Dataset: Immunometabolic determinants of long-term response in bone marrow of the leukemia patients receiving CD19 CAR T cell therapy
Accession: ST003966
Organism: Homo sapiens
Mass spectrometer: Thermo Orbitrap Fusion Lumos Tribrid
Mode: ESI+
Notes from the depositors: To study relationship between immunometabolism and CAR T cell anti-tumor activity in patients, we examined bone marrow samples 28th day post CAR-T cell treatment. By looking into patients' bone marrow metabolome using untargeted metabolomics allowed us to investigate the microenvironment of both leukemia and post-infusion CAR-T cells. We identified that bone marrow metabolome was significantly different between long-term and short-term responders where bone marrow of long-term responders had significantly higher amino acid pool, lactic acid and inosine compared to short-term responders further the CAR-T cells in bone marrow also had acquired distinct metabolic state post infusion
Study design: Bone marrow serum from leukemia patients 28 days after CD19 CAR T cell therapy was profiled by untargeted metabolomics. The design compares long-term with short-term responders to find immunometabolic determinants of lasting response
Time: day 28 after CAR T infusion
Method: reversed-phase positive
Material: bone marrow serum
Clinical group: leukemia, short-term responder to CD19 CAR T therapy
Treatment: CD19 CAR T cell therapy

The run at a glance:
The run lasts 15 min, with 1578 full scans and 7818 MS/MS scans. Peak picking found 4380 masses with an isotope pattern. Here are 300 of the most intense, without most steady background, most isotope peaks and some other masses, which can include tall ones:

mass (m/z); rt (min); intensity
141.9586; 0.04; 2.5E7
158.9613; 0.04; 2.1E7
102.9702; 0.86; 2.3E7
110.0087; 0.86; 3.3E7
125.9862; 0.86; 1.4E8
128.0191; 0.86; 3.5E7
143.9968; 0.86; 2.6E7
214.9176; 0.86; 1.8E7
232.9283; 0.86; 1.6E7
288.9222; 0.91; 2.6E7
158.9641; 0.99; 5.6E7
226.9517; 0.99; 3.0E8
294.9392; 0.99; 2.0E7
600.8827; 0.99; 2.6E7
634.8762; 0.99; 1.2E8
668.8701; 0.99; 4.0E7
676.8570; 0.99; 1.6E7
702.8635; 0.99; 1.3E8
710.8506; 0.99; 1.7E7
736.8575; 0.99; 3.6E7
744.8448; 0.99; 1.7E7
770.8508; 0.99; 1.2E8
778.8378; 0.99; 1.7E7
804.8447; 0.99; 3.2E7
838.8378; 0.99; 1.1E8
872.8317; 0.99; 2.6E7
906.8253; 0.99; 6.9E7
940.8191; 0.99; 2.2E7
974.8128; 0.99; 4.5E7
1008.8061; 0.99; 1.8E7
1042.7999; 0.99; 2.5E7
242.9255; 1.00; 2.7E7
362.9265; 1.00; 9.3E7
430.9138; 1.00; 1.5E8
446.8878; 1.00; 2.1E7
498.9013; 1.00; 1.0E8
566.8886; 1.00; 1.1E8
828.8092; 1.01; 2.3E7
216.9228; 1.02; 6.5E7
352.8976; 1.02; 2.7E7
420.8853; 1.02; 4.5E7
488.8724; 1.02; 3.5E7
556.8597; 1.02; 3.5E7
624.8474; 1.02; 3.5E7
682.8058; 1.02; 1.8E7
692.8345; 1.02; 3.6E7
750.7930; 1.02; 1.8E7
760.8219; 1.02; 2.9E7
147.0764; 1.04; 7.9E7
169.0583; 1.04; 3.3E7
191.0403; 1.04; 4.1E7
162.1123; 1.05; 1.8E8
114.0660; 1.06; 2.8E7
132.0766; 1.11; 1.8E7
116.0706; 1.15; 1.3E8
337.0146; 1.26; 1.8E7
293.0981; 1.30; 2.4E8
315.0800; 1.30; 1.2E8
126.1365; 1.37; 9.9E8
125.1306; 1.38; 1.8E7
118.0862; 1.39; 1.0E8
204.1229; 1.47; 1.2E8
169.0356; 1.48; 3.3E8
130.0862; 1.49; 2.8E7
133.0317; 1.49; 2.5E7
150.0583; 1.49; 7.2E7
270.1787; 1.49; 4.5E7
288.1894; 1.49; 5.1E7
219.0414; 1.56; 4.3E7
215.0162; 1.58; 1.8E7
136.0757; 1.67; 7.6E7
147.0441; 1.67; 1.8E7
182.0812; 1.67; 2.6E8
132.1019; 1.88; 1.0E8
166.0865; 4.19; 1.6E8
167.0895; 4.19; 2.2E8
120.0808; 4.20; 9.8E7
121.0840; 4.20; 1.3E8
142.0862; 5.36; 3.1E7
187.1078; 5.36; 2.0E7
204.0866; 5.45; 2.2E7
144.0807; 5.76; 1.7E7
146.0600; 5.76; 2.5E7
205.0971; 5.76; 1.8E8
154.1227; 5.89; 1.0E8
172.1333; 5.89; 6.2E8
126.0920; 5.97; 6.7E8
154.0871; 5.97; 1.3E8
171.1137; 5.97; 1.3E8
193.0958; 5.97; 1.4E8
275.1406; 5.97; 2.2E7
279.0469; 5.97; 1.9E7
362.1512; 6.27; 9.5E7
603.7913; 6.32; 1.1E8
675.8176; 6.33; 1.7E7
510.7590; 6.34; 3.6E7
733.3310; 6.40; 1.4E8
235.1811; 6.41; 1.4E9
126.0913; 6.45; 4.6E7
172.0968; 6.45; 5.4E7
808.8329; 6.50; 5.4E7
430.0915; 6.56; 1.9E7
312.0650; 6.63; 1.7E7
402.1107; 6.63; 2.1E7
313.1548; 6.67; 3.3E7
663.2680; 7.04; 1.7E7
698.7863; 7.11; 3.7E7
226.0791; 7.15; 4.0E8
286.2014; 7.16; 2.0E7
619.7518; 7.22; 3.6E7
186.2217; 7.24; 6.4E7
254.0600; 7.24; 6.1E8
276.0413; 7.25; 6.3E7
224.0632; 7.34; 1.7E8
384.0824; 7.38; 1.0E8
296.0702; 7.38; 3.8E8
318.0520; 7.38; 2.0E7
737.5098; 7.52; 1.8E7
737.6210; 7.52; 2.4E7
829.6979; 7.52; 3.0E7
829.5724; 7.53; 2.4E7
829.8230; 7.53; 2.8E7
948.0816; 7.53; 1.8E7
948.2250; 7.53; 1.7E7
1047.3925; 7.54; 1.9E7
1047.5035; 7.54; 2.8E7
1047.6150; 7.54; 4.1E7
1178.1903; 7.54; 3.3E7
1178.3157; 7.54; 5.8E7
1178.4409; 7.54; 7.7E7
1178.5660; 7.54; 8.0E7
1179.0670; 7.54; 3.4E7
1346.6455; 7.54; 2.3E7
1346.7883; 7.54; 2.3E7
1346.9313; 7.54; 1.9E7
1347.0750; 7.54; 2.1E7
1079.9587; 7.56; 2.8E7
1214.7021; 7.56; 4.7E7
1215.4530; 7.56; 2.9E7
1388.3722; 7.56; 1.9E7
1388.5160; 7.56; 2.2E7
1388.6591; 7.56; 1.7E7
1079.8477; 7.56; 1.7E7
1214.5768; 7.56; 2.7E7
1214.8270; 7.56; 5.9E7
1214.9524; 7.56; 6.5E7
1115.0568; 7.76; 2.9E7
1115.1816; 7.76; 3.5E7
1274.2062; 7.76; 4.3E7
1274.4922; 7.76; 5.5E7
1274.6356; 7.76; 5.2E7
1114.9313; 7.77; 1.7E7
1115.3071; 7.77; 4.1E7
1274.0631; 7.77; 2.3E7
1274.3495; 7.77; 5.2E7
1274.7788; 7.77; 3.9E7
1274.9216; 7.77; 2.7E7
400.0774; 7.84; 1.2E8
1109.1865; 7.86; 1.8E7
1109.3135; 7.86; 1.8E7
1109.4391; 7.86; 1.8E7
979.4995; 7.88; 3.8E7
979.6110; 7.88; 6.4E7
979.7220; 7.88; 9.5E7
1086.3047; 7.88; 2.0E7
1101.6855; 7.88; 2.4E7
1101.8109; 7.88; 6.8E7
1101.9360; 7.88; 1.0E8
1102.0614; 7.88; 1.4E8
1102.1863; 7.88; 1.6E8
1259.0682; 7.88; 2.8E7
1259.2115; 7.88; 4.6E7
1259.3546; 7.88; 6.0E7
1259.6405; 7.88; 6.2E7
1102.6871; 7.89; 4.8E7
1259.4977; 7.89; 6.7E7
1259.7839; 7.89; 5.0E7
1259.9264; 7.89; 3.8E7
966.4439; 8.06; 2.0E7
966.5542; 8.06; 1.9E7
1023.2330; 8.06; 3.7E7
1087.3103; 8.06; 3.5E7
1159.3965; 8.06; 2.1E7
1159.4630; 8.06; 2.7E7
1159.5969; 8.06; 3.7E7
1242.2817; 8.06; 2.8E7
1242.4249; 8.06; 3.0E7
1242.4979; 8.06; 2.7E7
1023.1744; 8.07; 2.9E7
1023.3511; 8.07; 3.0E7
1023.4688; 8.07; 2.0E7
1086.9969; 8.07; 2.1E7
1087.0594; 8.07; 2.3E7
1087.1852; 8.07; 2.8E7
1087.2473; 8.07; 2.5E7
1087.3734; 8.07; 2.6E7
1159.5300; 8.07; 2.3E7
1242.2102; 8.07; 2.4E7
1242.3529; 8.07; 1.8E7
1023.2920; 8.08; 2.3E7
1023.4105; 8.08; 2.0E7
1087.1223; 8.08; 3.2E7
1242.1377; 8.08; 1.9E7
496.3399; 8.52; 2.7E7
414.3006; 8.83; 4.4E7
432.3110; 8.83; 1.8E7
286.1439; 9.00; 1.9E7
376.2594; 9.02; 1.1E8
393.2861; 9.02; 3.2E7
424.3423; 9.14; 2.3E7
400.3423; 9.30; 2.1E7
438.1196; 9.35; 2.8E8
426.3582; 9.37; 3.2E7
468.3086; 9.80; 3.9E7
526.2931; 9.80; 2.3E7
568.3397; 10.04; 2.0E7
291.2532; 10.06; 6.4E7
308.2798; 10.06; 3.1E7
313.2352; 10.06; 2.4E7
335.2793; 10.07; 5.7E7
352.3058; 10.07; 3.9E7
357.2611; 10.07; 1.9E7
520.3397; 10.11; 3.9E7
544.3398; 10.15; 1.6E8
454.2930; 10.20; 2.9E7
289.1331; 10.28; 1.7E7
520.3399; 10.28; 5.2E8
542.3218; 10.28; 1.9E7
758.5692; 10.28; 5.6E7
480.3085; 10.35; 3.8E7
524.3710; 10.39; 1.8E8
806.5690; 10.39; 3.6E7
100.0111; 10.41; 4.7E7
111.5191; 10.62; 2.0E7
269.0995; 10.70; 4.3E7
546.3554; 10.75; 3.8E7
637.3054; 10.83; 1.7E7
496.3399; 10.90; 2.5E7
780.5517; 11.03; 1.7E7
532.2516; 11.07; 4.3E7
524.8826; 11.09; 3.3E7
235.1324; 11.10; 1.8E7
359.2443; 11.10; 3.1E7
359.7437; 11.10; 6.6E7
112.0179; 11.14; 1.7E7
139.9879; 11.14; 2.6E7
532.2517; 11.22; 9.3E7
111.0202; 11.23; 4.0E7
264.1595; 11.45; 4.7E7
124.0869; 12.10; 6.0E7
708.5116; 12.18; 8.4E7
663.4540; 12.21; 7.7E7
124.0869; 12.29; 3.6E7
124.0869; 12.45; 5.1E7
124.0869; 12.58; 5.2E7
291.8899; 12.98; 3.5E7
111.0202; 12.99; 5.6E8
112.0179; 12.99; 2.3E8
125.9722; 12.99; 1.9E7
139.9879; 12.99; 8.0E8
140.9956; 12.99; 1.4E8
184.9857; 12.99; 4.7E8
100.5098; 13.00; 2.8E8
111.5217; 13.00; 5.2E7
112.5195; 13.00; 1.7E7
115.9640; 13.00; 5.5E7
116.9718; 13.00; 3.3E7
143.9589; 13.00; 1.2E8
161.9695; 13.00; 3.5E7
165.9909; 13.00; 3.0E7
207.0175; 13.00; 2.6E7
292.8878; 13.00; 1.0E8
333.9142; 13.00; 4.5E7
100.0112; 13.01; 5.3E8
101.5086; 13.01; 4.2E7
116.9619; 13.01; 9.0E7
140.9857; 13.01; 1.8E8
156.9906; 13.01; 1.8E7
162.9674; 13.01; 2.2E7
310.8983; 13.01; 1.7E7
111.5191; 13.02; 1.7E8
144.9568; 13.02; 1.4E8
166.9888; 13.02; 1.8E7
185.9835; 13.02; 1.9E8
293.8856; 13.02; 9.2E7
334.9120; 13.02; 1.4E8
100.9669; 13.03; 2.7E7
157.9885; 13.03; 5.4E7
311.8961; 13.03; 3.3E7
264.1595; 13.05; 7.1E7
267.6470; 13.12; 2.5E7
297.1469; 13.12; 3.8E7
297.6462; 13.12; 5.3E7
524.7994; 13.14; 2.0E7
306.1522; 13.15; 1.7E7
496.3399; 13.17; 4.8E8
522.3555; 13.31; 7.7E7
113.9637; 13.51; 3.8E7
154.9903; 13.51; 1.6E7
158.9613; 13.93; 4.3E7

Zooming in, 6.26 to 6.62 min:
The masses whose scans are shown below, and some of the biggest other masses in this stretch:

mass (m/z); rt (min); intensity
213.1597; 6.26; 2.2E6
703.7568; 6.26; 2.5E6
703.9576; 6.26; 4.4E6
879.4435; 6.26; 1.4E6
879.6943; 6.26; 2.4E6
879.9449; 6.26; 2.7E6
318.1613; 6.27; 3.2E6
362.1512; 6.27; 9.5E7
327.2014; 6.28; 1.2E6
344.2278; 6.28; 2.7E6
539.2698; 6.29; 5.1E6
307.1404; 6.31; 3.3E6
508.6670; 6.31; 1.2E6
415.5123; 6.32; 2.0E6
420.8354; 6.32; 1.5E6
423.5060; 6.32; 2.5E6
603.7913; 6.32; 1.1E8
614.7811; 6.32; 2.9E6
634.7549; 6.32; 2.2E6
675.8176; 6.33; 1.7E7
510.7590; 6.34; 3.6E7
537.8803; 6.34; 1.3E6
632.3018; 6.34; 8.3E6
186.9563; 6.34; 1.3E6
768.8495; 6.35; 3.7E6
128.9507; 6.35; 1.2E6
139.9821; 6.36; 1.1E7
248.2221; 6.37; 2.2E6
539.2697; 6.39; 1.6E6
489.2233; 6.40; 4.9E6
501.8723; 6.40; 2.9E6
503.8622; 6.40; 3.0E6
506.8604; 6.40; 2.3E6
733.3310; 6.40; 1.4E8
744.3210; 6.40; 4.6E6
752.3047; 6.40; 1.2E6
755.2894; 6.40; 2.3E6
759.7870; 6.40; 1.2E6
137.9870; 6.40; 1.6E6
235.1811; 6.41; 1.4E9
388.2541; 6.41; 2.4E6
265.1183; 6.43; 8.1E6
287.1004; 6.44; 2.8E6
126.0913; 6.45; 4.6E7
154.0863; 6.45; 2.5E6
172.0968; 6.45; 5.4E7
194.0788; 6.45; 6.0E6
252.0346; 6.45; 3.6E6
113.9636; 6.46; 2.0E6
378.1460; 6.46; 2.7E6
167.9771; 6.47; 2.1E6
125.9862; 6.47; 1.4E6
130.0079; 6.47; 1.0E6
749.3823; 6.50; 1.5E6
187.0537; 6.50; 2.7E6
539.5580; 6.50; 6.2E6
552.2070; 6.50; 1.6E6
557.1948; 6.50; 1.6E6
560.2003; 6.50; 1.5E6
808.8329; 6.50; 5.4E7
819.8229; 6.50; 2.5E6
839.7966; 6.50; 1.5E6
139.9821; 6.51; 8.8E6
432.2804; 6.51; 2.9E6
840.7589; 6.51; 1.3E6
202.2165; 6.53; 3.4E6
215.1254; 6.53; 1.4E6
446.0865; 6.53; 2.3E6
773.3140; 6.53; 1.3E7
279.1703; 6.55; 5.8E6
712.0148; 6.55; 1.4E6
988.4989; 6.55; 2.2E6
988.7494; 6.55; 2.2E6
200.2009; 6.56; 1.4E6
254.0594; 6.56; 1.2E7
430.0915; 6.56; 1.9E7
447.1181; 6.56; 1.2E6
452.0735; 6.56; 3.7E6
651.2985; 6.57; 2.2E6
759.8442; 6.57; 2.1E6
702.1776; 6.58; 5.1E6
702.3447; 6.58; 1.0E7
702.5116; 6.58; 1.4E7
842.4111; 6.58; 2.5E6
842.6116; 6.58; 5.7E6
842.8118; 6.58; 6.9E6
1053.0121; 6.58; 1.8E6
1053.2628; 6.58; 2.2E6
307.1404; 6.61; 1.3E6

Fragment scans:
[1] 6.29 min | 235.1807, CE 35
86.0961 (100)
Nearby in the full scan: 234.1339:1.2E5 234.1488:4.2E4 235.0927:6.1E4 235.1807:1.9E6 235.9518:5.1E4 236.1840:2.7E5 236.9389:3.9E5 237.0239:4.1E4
Likely formula C14H22N2O ([M+H]+, ion C14H23N2O+).
Peaks: 86.0961 C5H12N+

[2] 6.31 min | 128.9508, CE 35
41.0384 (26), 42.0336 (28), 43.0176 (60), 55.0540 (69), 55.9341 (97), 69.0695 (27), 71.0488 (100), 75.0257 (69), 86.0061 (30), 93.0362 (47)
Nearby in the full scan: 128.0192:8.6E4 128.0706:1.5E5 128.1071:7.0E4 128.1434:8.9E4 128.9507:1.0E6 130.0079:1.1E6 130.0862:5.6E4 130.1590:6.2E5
Tentative composition C2H3Cl2O2+. This spectrum alone may not be enough to confirm it. Much of the strong signal is not assigned to this ion.

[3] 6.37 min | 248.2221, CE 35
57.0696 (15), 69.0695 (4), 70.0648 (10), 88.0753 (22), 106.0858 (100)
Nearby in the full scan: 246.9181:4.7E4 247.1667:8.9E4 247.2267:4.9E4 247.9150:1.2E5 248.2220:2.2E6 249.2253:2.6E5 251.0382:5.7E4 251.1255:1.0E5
The ion is C13H30NO3+.
Peaks: 57.0696 C4H9+; 69.0695 C5H9+; 70.0648 C4H8N+; 88.0753 C4H10NO+; 106.0858 C4H12NO2+

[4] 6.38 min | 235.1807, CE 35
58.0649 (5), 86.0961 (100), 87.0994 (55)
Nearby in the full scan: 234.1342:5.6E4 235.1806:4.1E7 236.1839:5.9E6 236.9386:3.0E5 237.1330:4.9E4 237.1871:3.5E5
Likely formula C14H22N2O ([M+H]+, ion C14H23N2O+).
Peaks: 58.0649 C3H8N+; 86.0961 C5H12N+

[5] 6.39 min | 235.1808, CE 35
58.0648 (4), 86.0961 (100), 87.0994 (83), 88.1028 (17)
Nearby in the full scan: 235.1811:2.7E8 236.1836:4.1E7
Likely formula C14H22N2O ([M+H]+, ion C14H23N2O+).
Peaks: 58.0648 C3H8N+; 86.0961 C5H12N+

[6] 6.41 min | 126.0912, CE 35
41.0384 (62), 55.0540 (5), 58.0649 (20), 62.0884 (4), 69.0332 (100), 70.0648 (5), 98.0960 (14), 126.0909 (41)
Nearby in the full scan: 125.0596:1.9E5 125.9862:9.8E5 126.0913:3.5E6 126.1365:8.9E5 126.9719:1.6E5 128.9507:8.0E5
The ion is C7H12NO+. Possibly formed in the source.
Peaks: 41.0384 C3H5+ (C4H7NO lost); 55.0540 C4H7+ (C3H5NO lost); 58.0649 C3H8N+ (C4H4O lost); 69.0332 C4H5O+ (C3H7N lost); 70.0648 C4H8N+ (C3H4O lost); 98.0960 C6H12N+ (CO lost); 126.0909 precursor

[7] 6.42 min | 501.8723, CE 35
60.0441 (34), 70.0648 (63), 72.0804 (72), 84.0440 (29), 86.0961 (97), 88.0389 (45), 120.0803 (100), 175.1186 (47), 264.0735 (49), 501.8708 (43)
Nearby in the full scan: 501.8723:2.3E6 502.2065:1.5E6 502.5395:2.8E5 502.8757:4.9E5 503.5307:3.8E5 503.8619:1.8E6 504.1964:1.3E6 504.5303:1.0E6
No confident formula. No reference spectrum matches.

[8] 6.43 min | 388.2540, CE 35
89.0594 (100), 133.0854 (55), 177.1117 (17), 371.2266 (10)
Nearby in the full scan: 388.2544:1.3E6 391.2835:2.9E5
[M+NH4]+ of C16H34O9: Octaethylene glycol, OCCOCCOCCOCCOCCOCCOCCOCCO, or an isomer much like it. Likely class: Organooxygen compounds.
Possible structures for C16H34O9 [M+NH4]+ (probability): Octaethylene glycol, OCCOCCOCCOCCOCCOCCOCCOCCO, p=0.44; not listed, p=0.56
Peaks: 89.0594 C4H9O2+; 133.0854 C6H13O3+; 177.1117 C8H17O4+; 371.2266 C16H35O9+ (NH3 lost)

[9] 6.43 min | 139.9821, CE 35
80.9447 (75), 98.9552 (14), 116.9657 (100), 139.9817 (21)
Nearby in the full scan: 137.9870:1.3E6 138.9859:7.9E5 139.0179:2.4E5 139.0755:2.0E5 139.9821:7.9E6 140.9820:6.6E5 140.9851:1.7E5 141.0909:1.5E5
Reads as inorganic or metal-containing ion.

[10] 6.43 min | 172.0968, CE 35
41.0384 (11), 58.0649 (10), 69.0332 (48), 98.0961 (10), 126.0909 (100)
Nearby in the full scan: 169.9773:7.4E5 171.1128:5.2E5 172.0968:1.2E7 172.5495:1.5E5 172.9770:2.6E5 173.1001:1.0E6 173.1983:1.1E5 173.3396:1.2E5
[M+H]+ of Levetiracetam acid (C8H13NO3); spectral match. CCC(C(=O)O)N1CCCC1=O Isomers are not excluded.
Peaks: 41.0384 C3H5+; 58.0649 C3H8N+; 69.0332 C4H5O+; 98.0961 C6H12N+ (C2H2O3 lost); 126.0909 C7H12NO+ (CH2O2 lost)

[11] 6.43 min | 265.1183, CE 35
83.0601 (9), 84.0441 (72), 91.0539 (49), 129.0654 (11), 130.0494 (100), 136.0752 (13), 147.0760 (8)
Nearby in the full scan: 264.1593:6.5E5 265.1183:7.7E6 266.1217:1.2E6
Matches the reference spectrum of Phenylacetylglutamine. Formula C13H16N2O4, ion [M+H]+, structure N=C(O)CCC(N=C(O)Cc1ccccc1)C(=O)O.
Peaks: 83.0601 C4H7N2+; 84.0441 C4H6NO+; 91.0539 C7H7+ benzyl/tropylium; 129.0654 C5H9N2O2+; 130.0494 C5H8NO3+ (piece *C(CCC(=N)O)C(=O)O); 136.0752 C8H10NO+ (piece *N=C(O)Cc1ccccc1); 147.0760 C5H11N2O3+

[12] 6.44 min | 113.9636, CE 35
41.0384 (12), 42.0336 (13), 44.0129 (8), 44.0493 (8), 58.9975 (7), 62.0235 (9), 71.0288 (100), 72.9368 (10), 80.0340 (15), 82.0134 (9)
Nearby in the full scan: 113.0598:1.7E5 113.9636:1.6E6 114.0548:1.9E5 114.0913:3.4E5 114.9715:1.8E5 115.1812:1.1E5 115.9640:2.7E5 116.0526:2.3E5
No confident formula. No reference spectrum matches.

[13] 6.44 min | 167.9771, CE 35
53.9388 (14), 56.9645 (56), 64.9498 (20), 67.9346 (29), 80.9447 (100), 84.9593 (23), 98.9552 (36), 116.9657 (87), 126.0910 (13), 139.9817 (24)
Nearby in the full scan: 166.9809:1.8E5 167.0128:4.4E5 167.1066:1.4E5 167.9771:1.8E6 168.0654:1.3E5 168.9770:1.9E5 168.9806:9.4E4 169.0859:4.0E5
Reads as inorganic or metal-containing ion.

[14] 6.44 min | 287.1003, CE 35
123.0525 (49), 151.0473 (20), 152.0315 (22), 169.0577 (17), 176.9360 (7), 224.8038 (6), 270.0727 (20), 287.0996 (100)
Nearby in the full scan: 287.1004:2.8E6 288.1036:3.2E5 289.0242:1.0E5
Elutes with scan 11, and the two masses fit one molecule, C13H16N2O4, as [M+H]+ there and [M+Na]+ here. Level 2: Phenylacetylglutamine | C13H16N2O4 | [M+Na]+ | N=C(O)CCC(N=C(O)Cc1ccccc1)C(=O)O.
Peaks: 123.0525 C4H8N2NaO+; 151.0473 C5H8N2NaO2+; 152.0315 C5H7NNaO3+; 169.0577 C5H10N2NaO3+; 270.0727 C13H13NNaO4+ (NH3 lost); 287.0996 precursor

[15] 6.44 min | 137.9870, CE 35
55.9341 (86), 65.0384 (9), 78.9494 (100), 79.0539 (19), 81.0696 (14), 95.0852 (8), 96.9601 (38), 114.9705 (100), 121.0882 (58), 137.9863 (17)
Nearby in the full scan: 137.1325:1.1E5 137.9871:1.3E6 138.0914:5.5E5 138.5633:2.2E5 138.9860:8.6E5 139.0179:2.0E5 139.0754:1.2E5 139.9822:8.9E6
No confident formula. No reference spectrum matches.

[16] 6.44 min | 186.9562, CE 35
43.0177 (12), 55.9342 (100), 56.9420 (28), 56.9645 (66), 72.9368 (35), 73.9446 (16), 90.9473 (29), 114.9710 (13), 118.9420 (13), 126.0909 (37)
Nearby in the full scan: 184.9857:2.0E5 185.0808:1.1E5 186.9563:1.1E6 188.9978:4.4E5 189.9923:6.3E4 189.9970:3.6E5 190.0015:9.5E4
Reads as inorganic or metal-containing ion.

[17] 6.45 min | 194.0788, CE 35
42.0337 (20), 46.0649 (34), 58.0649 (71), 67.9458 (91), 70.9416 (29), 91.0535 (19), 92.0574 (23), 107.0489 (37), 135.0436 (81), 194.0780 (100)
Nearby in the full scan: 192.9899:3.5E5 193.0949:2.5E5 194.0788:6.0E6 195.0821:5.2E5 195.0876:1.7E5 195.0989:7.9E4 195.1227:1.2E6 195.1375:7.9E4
Comes out with scan 10, and the two masses fit one molecule, C8H13NO3, as [M+H]+ there and [M+Na]+ here. That would make the ion C8H13NNaO3+.

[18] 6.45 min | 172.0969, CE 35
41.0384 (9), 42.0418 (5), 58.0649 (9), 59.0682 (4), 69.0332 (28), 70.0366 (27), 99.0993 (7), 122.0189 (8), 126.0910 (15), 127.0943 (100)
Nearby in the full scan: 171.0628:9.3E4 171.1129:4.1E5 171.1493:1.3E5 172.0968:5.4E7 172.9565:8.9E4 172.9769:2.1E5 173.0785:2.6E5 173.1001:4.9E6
Likely formula C8H13NO3 ([M+H]+, ion C8H14NO3+). Much of the strong signal is not assigned to this ion.

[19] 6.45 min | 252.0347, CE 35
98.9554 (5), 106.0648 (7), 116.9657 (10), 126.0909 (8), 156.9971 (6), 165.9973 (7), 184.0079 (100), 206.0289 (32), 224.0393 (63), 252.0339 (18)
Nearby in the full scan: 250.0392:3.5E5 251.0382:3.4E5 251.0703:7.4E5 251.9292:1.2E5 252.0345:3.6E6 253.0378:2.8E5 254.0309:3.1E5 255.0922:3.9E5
Neutral losses: CO to 224.0393, CH2O2 to 206.0289. Tentative formulas, best first: C7H10NO9+ 0.87. The first would be C7H9NO9 as [M+H]+. Under C7H10NO9+: peaks explained: 224.0393 C6H10NO8+, 206.0289 C6H8NO7+, 184.0079 C3H6NO8+, 165.9973 C3H4NO7+. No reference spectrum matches.

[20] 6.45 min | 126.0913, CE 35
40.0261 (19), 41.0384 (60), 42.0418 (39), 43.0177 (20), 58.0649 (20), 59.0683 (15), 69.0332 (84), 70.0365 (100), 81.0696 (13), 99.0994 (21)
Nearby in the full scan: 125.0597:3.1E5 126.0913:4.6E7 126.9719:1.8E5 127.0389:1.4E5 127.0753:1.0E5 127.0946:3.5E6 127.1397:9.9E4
Comes out with scan 10, which has this ion among its fragments, so it may be a piece formed before the scan. Without that clue: The ion is C7H12NO+.
Possible structures (probability): N-(2-Hydroxypropyl)methacrylamide, C=C(C)C(=O)NCC(C)O as [M+H-H2O]+, p=0.06; N-[(E)-prop-1-enyl]but-2-enamide, CC=CNC(=O)C=CC as [M+H]+, p=0.05; not listed, p=0.89
Peaks: 41.0384 C3H5+ (C4H7NO lost); 43.0177 C2H3O+ (C5H9N lost); 58.0649 C3H8N+ (C4H4O lost); 69.0332 C4H5O+ (C3H7N lost); 81.0696 C6H9+ (CH3NO lost)

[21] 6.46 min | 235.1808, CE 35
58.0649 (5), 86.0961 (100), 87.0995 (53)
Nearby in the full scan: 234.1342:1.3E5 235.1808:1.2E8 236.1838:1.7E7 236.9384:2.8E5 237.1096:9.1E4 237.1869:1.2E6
Likely formula C14H22N2O ([M+H]+, ion C14H23N2O+).
Peaks: 58.0649 C3H8N+; 86.0961 C5H12N+

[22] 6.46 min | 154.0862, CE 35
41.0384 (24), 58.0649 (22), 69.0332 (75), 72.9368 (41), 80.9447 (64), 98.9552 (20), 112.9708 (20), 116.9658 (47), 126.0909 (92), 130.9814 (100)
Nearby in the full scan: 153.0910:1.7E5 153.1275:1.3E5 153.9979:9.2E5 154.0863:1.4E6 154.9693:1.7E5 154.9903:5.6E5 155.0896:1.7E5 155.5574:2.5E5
The ion is C8H12NO2+. Much of the strong signal is not assigned to this ion.

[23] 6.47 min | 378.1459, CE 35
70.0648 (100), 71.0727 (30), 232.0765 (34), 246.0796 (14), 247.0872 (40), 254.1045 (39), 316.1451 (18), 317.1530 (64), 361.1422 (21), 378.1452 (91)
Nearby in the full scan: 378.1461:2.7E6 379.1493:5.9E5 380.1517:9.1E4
Formula C18H20FN3O5, ion [M+H]+. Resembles Levofloxacin N-oxide (CC1COc2c(N3CC[N+](C)([O-])CC3)c(F)cc3c(=O)c(C(=O)O)cn1c23) but not peak for peak; possibly an isomer.
Peaks: 70.0648 C4H8N+; 232.0765 C13H11FNO2+; 246.0796 C13H11FN2O2+•; 247.0872 C13H12FN2O2+; 316.1451 C17H19FN3O2+ (CH2O3 lost); 317.1530 C17H20FN3O2+•; 361.1422 C18H20FN3O4+•; 378.1452 precursor

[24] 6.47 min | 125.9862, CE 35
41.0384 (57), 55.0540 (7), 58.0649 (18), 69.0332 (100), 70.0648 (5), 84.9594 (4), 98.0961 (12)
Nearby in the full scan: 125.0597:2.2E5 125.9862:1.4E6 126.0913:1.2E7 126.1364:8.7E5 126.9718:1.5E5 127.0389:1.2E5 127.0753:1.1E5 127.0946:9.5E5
No confident formula. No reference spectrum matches. The spectrum may be mixed.

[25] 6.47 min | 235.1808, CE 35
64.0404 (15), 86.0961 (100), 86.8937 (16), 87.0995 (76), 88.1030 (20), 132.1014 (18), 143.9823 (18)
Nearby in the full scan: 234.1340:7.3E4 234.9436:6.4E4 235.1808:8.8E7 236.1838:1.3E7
Likely formula C14H22N2O ([M+H]+, ion C14H23N2O+). Much of the strong signal is not assigned to this ion.

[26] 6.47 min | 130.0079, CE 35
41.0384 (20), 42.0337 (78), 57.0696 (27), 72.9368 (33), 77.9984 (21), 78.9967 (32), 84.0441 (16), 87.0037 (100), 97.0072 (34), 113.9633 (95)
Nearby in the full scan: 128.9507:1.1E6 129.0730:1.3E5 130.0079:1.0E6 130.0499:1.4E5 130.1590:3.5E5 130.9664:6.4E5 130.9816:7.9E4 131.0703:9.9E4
No confident formula. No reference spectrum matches.

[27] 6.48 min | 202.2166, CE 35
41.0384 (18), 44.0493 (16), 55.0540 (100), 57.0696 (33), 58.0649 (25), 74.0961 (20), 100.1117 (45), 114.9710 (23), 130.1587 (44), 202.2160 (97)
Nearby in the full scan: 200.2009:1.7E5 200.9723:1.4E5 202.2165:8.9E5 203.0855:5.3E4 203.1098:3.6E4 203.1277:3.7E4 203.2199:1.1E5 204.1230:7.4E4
The ion is C12H28NO+.
Peaks: 41.0384 C3H5+; 44.0493 C2H6N+; 55.0540 C4H7+; 57.0696 C4H9+; 58.0649 C3H8N+; 74.0961 C4H12N+; 100.1117 C6H14N+; 130.1587 C8H20N+ (C4H8O lost); 202.2160 precursor

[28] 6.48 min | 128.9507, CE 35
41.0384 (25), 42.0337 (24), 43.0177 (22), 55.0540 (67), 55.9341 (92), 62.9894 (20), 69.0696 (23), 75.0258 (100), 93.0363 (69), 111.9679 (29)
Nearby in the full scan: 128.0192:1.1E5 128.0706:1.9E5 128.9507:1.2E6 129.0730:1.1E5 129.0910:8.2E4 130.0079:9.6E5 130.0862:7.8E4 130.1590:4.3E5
No confident formula. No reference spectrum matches.

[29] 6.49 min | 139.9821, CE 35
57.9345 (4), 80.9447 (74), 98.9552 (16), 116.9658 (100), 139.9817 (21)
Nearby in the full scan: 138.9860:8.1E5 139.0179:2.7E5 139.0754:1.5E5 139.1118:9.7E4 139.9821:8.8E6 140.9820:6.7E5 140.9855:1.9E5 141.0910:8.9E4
Reads as inorganic or metal-containing ion.

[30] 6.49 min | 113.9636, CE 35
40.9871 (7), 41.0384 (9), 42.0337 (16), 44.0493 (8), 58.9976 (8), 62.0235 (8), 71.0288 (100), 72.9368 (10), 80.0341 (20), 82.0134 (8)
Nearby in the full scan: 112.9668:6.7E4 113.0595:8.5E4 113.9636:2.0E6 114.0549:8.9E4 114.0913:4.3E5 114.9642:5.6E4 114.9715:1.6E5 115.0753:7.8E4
No confident formula. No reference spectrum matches.

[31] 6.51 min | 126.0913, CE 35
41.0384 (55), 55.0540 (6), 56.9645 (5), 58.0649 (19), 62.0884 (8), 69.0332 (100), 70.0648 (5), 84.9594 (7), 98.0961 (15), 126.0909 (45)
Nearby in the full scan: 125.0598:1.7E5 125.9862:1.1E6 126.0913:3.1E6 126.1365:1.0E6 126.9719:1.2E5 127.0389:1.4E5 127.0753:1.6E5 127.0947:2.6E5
Elutes with scan 10, which has this ion among its fragments, so it may be a piece formed before the scan. Going by this scan only: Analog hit: N-Vinyl-2-pyrrolidone | C=CN1CCCC1=O | [M+H]+ | delta +14.0157 | +CH2. Likely C7H11NO, observed as [M+H]+. Suggests one more CH2 (methylated form or homolog). The link is tentative.
Peaks: 41.0384 C3H5+ (C4H7NO lost); 55.0540 C4H7+ (C3H5NO lost); 58.0649 C3H8N+ (C4H4O lost); 69.0332 C4H5O+ (C3H7N lost); 70.0648 C4H8N+ (C3H4O lost); 98.0961 C6H12N+ (CO lost); 126.0909 precursor

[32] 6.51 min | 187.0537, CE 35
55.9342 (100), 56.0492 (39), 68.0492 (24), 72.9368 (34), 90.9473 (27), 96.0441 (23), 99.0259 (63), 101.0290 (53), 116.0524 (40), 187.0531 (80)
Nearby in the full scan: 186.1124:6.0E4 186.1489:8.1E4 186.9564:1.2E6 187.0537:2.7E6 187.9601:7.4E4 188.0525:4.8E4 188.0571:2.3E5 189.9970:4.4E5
Tentative composition C7H11N2O2S+.
Possible structures for C7H10N2O2S [M+H]+ (probability): CCc1[nH]c(=O)[nH]c(=O)c1SC (in silico), p=0.07; CSC1=NC(=O)NC(=O)C1(C)C (in silico), p=0.04; not listed, p=0.89
Peaks: 56.0492 C3H6N+; 68.0492 C4H6N+; 96.0441 C5H6NO+ (C2H5NOS lost); 99.0259 C5H7S+ (C2H4N2O2 lost); 116.0524 C5H10NS+ (C2HNO2 lost); 187.0531 precursor

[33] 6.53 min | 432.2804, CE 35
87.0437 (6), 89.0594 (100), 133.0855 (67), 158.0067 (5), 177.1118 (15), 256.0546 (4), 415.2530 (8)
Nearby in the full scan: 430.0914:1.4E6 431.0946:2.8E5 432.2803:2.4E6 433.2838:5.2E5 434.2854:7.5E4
[M+NH4]+ of C18H38O10: Nonaethylene glycol, OCCOCCOCCOCCOCCOCCOCCOCCOCCO, or an isomer much like it.
Possible structures for C18H38O10 [M+NH4]+ (probability): Nonaethylene glycol, OCCOCCOCCOCCOCCOCCOCCOCCOCCO, p=0.50; not listed, p=0.50
Peaks: 87.0437 C4H7O2+; 89.0594 C4H9O2+; 133.0855 C6H13O3+; 177.1118 C8H17O4+; 415.2530 C18H39O10+ (NH3 lost)

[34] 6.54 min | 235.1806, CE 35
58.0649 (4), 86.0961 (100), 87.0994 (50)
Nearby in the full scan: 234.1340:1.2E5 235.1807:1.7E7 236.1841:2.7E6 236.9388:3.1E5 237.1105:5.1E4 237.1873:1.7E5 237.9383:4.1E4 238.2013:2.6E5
Likely formula C14H22N2O ([M+H]+, ion C14H23N2O+).
Peaks: 58.0649 C3H8N+; 86.0961 C5H12N+

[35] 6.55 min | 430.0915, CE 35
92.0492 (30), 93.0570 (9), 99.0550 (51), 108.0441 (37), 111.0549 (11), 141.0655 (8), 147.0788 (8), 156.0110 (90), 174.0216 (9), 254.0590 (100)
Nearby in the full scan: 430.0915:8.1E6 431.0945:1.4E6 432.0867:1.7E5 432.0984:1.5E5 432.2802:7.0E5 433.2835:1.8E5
[M+H]+ of C16H19N3O9S, probably Cc1cc(N(C2OC(C(=O)O)C(O)C(O)C2O)S(=O)(=O)c2ccc(N)cc2)no1.
Possible structures for C16H19N3O9S [M+H]+ (probability): Cc1cc(N(C2OC(C(=O)O)C(O)C(O)C2O)S(=O)(=O)c2ccc(N)cc2)no1, p=0.72; Cc1cc(N(C(=O)C2OC(O)C(O)C(O)C2O)S(=O)(=O)c2ccc(N)cc2)no1, p=0.04; not listed, p=0.24
Peaks: 92.0492 C6H6N+ (piece *c1ccc(N)cc1); 99.0550 C4H7N2O+; 108.0441 C6H6NO+; 111.0549 C5H7N2O+; 141.0655 C6H9N2O2+; 156.0110 C6H6NO2S+ (piece *S(=O)(=O)c1ccc(N)cc1); 174.0216 C6H8NO3S+; 254.0590 C10H12N3O3S+ (piece *N(c1cc(C)on1)S(=O)(=O)c1ccc(N)cc1)

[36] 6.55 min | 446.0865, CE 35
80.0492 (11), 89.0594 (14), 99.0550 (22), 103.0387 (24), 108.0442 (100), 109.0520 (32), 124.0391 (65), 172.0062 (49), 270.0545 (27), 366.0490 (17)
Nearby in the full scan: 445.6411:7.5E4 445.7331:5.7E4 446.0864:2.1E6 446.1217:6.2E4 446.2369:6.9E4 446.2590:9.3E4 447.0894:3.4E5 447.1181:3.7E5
Likely formula C16H19N3O10S ([M+H]+, ion C16H20N3O10S+).
Possible structures for C16H19N3O10S [M+H]+ (probability): Cc1cc(NS(=O)(=O)c2ccc(NOC3OC(C(=O)O)C(O)C(O)C3O)cc2)no1, p=0.21; Cc1cc(NS(=O)(=O)c2ccc(N)c(OC3OC(C(=O)O)C(O)C(O)C3O)c2)no1 (in silico), p=0.13; not listed, p=0.66
Peaks: 80.0492 C5H6N+; 89.0594 C4H9O2+; 99.0550 C4H7N2O+; 103.0387 C4H7O3+; 108.0442 C6H6NO+; 109.0520 C6H7NO+•; 124.0391 C6H6NO2+; 172.0062 C6H6NO3S+; 270.0545 C12H14O5S+•

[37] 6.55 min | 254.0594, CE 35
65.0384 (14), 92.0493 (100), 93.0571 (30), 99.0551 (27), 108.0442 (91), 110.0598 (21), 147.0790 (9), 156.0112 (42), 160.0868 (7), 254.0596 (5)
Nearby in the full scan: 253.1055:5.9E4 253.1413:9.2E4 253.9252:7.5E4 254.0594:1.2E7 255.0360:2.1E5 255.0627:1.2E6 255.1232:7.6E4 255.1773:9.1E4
Elutes with scan 35, which has this ion among its fragments, so it may be a piece broken off in the ion source. Going by this scan only: The ion is C10H12N3O3S+. Likely class: Benzene and substituted derivatives.
Peaks: 65.0384 C5H5+; 92.0493 C6H6N+; 93.0571 C6H7N+•; 99.0551 C4H7N2O+; 108.0442 C6H6NO+; 110.0598 C6H8NO+; 156.0112 C6H6NO2S+ (C4H6N2O lost); 160.0868 C9H10N3+ (CH2O3S lost); 254.0596 precursor

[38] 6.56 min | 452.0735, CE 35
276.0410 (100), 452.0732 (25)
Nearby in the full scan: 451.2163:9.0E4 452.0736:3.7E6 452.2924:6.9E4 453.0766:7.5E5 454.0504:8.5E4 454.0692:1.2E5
Elutes with scan 35, and the two masses fit one molecule, C16H19N3O9S, as [M+H]+ there and [M+Na]+ here. [M+Na]+ of C16H19N3O9S, probably Cc1cc(N(C2OC(C(=O)O)C(O)C(O)C2O)S(=O)(=O)c2ccc(N)cc2)no1.
Possible structures for C16H19N3O9S [M+Na]+ (probability): Cc1cc(N(C2OC(C(=O)O)C(O)C(O)C2O)S(=O)(=O)c2ccc(N)cc2)no1, p=0.72; not listed, p=0.28
Peaks: 276.0410 C10H11N3NaO3S+; 452.0732 precursor

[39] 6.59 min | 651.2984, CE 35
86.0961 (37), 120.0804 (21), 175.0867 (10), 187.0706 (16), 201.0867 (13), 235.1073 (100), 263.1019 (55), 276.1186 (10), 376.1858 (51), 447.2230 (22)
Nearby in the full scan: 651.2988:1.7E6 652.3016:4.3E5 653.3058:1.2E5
Likely formula C29H42N6O11 ([M+H]+, ion C29H43N6O11+).
Possible structures for C29H42N6O11 [M+H]+ (probability): CC(C)CC(NC(=O)C(Cc1ccccc1)NC(=O)C(N)CC(=O)O)C(=O)NC(C)C(=O)NC(CCC(=O)O)C(=O)NCC(=O)O (in silico), p=0.14; not listed, p=0.86
Peaks: 86.0961 C5H12N+; 120.0804 C8H10N+; 175.0867 C10H11N2O+; 187.0706 C7H11N2O4+; 201.0867 C8H13N2O4+; 235.1073 C12H15N2O3+; 263.1019 C13H15N2O4+; 276.1186 C10H18N3O6+; 376.1858 C19H26N3O5+; 447.2230 C22H31N4O6+

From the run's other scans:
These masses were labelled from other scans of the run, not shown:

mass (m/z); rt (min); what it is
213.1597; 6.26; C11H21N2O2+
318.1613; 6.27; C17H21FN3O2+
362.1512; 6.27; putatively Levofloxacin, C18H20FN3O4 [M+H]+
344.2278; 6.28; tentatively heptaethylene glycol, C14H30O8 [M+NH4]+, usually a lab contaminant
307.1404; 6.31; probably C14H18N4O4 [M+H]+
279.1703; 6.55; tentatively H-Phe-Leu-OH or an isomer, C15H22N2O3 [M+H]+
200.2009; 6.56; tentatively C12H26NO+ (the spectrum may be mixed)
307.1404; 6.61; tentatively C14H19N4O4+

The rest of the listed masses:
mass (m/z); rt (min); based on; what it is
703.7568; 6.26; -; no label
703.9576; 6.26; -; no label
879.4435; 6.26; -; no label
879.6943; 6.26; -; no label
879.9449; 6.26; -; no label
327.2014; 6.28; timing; probably [M+H]+ of the molecule that gives 344.2278 (tentatively heptaethylene glycol), usually a lab contaminant
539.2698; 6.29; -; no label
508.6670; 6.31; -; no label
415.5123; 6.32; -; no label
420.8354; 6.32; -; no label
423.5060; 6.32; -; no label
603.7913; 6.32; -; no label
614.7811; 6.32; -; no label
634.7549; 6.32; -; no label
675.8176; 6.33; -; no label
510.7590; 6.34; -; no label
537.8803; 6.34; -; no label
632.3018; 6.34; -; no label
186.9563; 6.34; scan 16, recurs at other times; probably an inorganic or metal-containing ion (perhaps background, or a peak's tail)
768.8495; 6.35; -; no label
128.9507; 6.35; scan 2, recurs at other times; tentatively C2H3Cl2O2+ (the spectrum may be mixed) (perhaps background, or a peak's tail)
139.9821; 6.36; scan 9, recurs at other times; probably an inorganic or metal-containing ion (perhaps background, or a peak's tail)
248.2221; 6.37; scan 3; C13H30NO3+
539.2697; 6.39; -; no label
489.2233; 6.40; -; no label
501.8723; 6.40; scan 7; no label
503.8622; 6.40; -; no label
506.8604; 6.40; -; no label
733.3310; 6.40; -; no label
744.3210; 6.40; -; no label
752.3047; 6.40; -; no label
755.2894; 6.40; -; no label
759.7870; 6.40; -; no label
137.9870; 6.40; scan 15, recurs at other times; no label (perhaps background, or a peak's tail)
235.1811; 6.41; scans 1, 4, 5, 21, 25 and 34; probably C14H22N2O [M+H]+
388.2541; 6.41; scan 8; Octaethylene glycol or an isomer, C16H34O9 [M+NH4]+, usually a lab contaminant
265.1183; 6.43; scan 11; putatively Phenylacetylglutamine, C13H16N2O4 [M+H]+
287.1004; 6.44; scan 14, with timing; probably [M+Na]+ of the molecule that gives 265.1183 (putatively Phenylacetylglutamine)
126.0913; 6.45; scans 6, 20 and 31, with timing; C7H12NO+, probably an in-source fragment of the molecule that gives 172.0968 (putatively Levetiracetam acid)
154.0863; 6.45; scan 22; probably C8H12NO2+ (the spectrum may be mixed)
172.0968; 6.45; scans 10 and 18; putatively Levetiracetam acid, C8H13NO3 [M+H]+
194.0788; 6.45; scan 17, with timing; probably [M+Na]+ of the molecule that gives 172.0968 (putatively Levetiracetam acid)
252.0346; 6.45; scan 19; no label
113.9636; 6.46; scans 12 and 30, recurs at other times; no label (perhaps background, or a peak's tail)
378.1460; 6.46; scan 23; tentatively Levofloxacin N-oxide or an isomer, C18H20FN3O5 [M+H]+
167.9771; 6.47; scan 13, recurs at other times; probably an inorganic or metal-containing ion (perhaps background, or a peak's tail)
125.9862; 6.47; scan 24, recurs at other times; no label (perhaps background, or a peak's tail)
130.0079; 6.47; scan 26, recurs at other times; no label (perhaps background, or a peak's tail)
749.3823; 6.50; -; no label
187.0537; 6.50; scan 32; tentatively C7H11N2O2S+
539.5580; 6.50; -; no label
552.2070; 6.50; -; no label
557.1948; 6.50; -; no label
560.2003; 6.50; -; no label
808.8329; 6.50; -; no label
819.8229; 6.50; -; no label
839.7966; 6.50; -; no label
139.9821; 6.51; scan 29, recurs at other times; probably an inorganic or metal-containing ion (perhaps background, or a peak's tail)
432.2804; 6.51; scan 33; Nonaethylene glycol or an isomer, C18H38O10 [M+NH4]+, usually a lab contaminant
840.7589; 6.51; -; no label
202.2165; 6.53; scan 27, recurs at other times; C12H28NO+ (perhaps background, or a peak's tail)
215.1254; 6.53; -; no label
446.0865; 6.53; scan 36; probably C16H19N3O10S [M+H]+
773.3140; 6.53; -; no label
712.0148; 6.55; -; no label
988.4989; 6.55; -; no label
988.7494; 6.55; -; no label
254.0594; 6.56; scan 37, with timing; C10H12N3O3S+, probably an in-source fragment of the molecule that gives 430.0915 (C16H19N3O9S)
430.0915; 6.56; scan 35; likely Cc1cc(N(C2OC(C(=O)O)C(O)C(O)C2O)S(=O)(=O)c2ccc(N)cc2)no1, C16H19N3O9S [M+H]+
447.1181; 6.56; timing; probably [M+NH4]+ of the molecule that gives 430.0915 (C16H19N3O9S)
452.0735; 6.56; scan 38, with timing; probably [M+Na]+ of the molecule that gives 430.0915 (C16H19N3O9S)
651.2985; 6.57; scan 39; probably C29H42N6O11 [M+H]+
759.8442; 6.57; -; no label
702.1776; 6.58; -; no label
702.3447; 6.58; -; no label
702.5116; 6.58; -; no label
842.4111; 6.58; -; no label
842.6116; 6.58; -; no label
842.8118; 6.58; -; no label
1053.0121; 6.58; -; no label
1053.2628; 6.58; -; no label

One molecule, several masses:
- At 6.28 min, 2 masses probably come from one molecule, tentatively heptaethylene glycol (C14H30O8), usually a lab contaminant: 344.2278 [M+NH4]+ and 327.2014 [M+H]+.
- At 6.43 min, 2 masses probably come from one molecule, putatively Phenylacetylglutamine (C13H16N2O4): 265.1183 [M+H]+ and 287.1004 [M+Na]+.
- At 6.45 min, 3 masses probably come from one molecule, putatively Levetiracetam acid (C8H13NO3): 172.0968 [M+H]+, 194.0788 [M+Na]+ and 126.0913 fragment.
- At 6.56 min, 4 masses probably come from one molecule, likely Cc1cc(N(C2OC(C(=O)O)C(O)C(O)C2O)S(=O)(=O)c2ccc(N)cc2)no1 (C16H19N3O9S): 430.0915 [M+H]+, 452.0735 [M+Na]+, 447.1181 [M+NH4]+ and 254.0594 fragment.